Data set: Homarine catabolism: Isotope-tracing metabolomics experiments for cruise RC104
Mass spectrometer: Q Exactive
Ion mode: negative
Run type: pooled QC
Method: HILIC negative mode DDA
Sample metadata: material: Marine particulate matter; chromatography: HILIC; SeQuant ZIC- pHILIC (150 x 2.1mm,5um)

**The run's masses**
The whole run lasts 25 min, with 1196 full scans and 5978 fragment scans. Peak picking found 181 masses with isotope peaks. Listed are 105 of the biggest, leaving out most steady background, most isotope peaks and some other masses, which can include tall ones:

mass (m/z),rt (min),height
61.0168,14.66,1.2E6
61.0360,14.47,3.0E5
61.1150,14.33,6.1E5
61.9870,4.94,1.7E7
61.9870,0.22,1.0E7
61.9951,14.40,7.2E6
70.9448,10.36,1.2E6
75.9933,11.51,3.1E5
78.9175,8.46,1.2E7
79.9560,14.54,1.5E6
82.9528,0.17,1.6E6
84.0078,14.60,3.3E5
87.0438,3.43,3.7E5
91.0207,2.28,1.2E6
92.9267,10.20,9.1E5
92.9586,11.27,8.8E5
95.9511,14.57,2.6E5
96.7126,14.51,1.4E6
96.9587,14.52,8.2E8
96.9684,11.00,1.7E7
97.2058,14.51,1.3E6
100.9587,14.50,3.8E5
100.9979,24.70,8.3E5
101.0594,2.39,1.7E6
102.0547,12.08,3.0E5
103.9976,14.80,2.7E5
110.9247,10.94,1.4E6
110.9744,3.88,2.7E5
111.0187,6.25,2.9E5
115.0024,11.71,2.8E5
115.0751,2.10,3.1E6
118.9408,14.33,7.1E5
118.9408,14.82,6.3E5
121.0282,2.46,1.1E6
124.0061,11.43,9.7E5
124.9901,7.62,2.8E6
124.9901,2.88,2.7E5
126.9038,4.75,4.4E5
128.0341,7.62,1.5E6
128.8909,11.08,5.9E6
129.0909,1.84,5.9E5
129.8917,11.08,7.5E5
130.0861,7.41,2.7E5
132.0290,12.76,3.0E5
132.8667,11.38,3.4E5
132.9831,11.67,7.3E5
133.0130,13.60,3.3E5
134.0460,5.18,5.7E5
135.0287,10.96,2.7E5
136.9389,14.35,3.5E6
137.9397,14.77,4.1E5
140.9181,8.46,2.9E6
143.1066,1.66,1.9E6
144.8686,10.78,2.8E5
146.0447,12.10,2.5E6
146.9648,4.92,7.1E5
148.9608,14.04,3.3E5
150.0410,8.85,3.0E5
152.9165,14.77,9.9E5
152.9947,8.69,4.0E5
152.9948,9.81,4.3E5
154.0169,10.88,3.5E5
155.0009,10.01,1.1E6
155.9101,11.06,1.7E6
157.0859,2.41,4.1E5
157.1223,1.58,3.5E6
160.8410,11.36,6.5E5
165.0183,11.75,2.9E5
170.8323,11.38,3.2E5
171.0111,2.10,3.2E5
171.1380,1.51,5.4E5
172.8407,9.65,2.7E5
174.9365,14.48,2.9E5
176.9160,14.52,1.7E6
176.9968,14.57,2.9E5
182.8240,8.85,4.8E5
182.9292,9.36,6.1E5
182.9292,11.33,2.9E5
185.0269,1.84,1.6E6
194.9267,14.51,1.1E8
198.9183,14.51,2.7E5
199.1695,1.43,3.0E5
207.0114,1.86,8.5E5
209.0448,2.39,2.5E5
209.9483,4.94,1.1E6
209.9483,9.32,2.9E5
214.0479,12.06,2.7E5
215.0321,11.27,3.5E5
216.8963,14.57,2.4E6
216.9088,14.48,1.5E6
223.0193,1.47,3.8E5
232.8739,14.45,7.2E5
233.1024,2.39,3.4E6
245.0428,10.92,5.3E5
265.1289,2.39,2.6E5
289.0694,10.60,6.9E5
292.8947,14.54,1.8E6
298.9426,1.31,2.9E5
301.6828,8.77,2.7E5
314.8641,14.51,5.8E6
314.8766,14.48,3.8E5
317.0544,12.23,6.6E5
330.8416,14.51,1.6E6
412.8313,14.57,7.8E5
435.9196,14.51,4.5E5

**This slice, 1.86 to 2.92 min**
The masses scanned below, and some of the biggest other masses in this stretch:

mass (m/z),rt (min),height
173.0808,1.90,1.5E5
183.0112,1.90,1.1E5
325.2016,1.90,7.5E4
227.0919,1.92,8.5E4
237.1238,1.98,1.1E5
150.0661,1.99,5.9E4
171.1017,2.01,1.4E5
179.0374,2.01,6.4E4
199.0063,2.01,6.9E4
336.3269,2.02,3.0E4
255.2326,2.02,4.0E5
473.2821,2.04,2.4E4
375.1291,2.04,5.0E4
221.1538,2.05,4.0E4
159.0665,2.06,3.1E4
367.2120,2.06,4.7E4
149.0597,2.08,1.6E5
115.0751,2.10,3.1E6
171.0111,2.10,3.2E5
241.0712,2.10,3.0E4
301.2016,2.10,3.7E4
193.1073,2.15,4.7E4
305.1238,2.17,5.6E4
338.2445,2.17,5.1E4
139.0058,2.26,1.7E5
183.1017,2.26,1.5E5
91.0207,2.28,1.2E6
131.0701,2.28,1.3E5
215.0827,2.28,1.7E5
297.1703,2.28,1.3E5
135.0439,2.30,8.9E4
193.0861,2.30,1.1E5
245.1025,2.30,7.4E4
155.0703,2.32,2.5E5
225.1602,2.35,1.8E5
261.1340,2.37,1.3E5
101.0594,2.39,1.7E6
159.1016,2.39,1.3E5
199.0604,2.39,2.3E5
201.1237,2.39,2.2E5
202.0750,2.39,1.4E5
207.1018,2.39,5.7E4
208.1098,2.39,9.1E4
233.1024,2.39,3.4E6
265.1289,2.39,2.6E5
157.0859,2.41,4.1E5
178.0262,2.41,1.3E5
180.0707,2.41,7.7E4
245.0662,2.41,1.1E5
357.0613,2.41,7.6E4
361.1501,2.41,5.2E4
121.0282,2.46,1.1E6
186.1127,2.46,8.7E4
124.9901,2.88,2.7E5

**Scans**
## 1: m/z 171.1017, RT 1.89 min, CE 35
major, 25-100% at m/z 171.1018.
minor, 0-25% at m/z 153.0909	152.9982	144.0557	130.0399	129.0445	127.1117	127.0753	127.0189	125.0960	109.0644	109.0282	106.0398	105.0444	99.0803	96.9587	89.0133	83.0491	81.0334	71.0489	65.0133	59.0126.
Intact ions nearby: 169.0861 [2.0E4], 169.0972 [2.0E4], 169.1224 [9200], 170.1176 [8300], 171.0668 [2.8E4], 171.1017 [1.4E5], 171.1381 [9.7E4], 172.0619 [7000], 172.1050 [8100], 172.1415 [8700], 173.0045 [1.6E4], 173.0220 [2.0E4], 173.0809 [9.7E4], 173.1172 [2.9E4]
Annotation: Ion formula C9H15O3-; adduct and structure open. This scan alone may not settle the call.

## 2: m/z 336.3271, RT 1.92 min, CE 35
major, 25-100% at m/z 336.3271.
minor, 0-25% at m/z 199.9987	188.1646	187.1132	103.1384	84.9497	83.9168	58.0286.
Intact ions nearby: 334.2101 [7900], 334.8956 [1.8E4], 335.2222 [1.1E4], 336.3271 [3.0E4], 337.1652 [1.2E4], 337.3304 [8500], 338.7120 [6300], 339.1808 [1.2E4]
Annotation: Ion formula probably C22H42NO-. This scan alone may not settle the call.

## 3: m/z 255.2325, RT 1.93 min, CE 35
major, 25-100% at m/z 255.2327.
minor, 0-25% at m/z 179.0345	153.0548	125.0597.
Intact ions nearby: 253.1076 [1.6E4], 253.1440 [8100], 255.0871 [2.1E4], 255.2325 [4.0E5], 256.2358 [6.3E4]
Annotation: Likely formula C16H32O2 ([M-H]-, ion C16H31O2-).

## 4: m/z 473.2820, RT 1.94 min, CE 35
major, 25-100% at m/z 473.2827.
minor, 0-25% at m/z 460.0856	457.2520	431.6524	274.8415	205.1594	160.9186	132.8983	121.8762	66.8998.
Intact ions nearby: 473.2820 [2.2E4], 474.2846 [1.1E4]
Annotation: Ion formula probably C28H42O4P-. This scan alone may not settle the call. Confidence 0.76.
Peak assignments: m/z 473.2827 C28H42O4P- precursor | m/z 457.2520 C27H38O4P- (CH4 lost) | m/z 205.1594 C14H21O-
Possible structures for C28H43O4P [M-H]- (probability): bis(3,5-ditert-butyl-4-hydroxyphenyl)phosphinic acid, CC(C)(C)c1cc(P(=O)(O)c2cc(C(C)(C)C)c(O)c(C(C)(C)C)c2)cc(C(C)(C)C)c1O, p=0.23 | bis(2,4-ditert-butylphenyl) hydrogen phosphate, CC(C)(C)c1ccc(OP(=O)(O)Oc2ccc(C(C)(C)C)cc2C(C)(C)C)c(C(C)(C)C)c1, p=0.10 | CC(C)(C)CC(C)(C)c1ccc(OP(=O)(O)Oc2ccc(C(C)(C)CC(C)(C)C)cc2)cc1, p=0.04 | not listed, p=0.63

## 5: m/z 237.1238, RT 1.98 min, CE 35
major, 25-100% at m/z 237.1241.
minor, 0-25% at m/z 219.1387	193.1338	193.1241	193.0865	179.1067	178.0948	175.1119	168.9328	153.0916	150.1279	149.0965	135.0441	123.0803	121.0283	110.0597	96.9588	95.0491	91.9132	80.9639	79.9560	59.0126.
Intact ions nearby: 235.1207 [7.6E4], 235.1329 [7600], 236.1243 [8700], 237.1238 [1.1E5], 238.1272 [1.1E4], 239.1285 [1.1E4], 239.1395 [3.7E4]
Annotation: Ion formula C12H17N2O3-; adduct and structure open. This scan alone may not settle the call.

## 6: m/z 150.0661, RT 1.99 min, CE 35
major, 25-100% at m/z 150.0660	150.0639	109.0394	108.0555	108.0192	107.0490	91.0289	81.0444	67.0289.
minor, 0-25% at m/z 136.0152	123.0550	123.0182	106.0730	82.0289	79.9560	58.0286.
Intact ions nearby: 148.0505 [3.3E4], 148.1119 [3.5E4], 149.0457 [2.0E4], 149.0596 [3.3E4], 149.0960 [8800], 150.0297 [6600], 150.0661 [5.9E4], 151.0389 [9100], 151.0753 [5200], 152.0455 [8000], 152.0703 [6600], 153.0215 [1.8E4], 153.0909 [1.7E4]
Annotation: Neutral losses: HCN to 123.0550, C2H2O to 108.0555, C3H6 to 108.0192.

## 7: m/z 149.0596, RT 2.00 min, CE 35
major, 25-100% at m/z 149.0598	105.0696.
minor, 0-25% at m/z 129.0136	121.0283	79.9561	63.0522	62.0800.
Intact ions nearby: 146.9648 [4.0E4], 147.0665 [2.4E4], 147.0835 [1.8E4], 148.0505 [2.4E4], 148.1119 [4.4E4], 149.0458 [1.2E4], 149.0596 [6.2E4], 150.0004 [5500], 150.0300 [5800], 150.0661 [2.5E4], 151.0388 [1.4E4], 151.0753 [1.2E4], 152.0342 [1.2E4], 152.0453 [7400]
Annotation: Neutral losses: C2H4 to 121.0283, CO2 to 105.0696.

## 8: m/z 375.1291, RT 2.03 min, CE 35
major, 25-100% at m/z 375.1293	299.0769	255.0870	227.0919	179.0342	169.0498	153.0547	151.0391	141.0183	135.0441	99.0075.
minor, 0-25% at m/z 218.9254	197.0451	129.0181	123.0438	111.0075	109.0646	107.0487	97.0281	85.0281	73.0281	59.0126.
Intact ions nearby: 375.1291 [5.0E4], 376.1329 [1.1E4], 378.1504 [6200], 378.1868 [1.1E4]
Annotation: Ion formula C16H23O10-; adduct and structure open.

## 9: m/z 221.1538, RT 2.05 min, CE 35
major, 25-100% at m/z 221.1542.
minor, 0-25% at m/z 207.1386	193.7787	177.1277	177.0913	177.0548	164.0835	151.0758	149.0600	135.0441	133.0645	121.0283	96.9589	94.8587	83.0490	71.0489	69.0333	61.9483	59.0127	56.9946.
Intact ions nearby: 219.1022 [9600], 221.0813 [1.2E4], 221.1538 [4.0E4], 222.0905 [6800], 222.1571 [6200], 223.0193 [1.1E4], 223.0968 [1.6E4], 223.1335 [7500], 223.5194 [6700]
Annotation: Ion formula C14H21O2-; adduct and structure open. May be an in-source fragment.

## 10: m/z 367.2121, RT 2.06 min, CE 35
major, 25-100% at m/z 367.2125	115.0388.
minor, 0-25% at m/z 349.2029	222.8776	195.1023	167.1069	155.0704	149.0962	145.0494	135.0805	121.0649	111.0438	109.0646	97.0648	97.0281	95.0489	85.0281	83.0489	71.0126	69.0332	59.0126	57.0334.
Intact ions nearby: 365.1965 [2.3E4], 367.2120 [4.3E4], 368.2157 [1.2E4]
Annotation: Ion formula probably C20H31O6-. This scan alone may not settle the call.

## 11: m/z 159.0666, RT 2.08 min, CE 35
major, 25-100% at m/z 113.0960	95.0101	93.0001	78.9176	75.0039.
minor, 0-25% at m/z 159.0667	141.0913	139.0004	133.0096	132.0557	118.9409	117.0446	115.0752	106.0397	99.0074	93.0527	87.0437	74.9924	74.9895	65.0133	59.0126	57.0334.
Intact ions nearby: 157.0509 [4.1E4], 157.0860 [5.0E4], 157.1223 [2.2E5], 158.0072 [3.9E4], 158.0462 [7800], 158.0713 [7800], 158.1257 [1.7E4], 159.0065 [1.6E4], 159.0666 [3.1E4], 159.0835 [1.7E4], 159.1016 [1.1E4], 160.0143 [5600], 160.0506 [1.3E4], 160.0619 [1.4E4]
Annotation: Ion formula probably C8H7N4-. This scan alone may not settle the call. Some main peaks are unassigned, so the spectrum may be mixed. The spectrum may be mixed.

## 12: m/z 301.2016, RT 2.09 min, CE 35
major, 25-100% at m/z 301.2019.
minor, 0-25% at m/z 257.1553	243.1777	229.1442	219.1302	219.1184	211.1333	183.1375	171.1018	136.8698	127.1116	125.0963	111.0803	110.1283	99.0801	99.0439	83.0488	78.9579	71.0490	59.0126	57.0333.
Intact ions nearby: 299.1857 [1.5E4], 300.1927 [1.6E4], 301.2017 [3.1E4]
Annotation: Likely formula C16H30O5 ([M-H]-, ion C16H29O5-).

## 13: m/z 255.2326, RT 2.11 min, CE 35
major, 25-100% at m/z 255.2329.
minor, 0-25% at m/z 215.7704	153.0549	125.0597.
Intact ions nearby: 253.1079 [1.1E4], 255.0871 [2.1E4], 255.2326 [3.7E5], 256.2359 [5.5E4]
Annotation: Ion formula probably C16H31O2-.

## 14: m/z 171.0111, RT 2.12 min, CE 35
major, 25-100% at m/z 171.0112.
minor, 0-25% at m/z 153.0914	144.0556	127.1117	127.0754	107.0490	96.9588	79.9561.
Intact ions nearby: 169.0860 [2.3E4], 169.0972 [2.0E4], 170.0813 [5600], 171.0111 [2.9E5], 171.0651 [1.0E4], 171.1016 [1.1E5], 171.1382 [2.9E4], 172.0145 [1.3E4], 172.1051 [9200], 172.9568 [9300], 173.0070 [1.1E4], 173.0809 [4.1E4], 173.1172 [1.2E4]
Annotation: Ion formula C7H7O3S-; adduct and structure open. This scan alone may not settle the call.

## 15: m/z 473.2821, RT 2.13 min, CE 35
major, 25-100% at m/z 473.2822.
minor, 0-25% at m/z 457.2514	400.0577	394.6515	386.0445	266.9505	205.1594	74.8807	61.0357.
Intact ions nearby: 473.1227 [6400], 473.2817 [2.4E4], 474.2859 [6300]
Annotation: Ion formula probably C28H42O4P-. Confidence 0.51.
Peak assignments: m/z 473.2822 C28H42O4P- precursor | m/z 457.2514 C27H38O4P- (CH4 lost) | m/z 205.1594 C14H21O-
Possible structures for C28H43O4P [M-H]- (probability): CC(C)(C)CC(C)(C)c1ccc(OP(=O)(O)Oc2ccc(C(C)(C)CC(C)(C)C)cc2)cc1, p=0.46 | not listed, p=0.54

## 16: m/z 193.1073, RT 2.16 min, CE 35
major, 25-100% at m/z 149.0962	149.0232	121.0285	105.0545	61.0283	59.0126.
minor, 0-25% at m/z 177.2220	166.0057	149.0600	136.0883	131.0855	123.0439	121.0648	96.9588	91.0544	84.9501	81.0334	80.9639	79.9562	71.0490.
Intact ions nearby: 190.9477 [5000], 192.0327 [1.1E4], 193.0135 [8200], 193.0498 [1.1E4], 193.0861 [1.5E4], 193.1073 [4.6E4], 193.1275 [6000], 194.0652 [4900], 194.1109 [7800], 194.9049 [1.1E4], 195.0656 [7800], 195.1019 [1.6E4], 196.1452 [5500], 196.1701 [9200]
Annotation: Ion formula probably C8H17O5-. This ion alone may not settle the call.

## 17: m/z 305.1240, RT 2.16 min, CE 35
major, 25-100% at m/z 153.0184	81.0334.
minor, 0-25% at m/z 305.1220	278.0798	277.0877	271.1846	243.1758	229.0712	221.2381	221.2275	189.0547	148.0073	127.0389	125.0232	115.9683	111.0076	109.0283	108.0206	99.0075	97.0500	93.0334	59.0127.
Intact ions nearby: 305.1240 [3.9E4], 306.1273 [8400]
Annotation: Likely formula C13H22O8 ([M-H]-, ion C13H21O8-).

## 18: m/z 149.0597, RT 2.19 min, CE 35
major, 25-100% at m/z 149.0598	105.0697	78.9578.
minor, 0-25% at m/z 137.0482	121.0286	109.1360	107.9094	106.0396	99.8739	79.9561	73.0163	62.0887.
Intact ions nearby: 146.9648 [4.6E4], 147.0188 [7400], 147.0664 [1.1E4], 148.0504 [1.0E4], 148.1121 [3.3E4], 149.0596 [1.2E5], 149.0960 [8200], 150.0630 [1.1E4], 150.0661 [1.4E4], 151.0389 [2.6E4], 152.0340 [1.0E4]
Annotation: Neutral losses: C2H4 to 121.0286, CO2 to 105.0697.

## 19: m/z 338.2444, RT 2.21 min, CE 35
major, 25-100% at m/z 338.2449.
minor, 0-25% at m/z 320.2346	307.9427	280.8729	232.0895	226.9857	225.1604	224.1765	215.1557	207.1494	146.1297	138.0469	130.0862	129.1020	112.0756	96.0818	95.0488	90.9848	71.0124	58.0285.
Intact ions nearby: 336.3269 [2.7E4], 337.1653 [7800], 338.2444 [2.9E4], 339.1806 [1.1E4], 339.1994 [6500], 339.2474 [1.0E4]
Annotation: Likely formula C18H33N3O3 ([M-H]-, ion C18H32N3O3-).

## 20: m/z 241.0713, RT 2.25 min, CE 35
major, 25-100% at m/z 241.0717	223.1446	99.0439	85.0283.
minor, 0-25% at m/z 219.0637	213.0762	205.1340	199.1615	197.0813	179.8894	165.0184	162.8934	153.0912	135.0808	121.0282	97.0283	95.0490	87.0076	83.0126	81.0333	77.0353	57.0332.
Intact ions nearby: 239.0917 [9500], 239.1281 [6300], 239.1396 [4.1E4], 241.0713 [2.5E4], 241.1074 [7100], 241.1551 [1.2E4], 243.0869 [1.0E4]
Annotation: Ion formula probably C11H13O6-.

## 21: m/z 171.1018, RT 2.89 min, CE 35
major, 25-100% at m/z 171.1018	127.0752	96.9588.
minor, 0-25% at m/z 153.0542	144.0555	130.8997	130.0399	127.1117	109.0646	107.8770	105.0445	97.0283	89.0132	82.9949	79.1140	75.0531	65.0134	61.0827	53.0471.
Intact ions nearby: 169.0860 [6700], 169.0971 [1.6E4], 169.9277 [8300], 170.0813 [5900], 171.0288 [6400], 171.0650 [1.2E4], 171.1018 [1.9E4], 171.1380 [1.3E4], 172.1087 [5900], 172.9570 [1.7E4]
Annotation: Ion formula probably C9H15O3-. The call may need more than this one scan. The spectrum may be mixed.

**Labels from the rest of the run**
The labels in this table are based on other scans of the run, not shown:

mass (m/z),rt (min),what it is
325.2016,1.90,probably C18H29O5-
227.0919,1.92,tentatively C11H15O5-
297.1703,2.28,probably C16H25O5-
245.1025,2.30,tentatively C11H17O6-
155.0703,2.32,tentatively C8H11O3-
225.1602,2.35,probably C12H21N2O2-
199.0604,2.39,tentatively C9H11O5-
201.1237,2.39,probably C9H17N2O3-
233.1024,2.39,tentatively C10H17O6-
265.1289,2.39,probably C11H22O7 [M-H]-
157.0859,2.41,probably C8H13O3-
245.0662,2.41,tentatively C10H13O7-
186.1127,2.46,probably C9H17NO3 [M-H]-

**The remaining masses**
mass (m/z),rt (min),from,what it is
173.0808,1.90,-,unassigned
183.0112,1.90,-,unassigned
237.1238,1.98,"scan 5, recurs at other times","probably C12H17N2O3- (perhaps background, or a peak's tail)"
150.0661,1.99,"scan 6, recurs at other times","unassigned (perhaps background, or a peak's tail)"
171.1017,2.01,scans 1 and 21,probably C9H15O3-
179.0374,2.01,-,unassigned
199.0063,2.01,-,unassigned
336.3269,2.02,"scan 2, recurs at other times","tentatively C22H42NO- (perhaps background, or a peak's tail)"
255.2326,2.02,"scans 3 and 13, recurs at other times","probably C16H32O2 [M-H]- (perhaps background, or a peak's tail)"
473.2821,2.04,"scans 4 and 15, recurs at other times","tentatively C28H42O4P- (perhaps background, or a peak's tail)"
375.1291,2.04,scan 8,probably C16H23O10-
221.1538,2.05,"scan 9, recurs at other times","probably C14H21O2- (perhaps background, or a peak's tail)"
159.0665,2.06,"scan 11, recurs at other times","tentatively C8H7N4- (the spectrum may be mixed) (perhaps background, or a peak's tail)"
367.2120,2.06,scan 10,tentatively C20H31O6-
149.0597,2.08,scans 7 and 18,unassigned
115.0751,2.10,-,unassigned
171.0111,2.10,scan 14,probably C7H7O3S-
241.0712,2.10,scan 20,tentatively C11H13O6-
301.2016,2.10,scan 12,probably C16H30O5 [M-H]-
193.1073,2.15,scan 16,tentatively C8H17O5-
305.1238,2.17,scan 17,probably C13H22O8 [M-H]-
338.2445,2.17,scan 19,probably C18H33N3O3 [M-H]-
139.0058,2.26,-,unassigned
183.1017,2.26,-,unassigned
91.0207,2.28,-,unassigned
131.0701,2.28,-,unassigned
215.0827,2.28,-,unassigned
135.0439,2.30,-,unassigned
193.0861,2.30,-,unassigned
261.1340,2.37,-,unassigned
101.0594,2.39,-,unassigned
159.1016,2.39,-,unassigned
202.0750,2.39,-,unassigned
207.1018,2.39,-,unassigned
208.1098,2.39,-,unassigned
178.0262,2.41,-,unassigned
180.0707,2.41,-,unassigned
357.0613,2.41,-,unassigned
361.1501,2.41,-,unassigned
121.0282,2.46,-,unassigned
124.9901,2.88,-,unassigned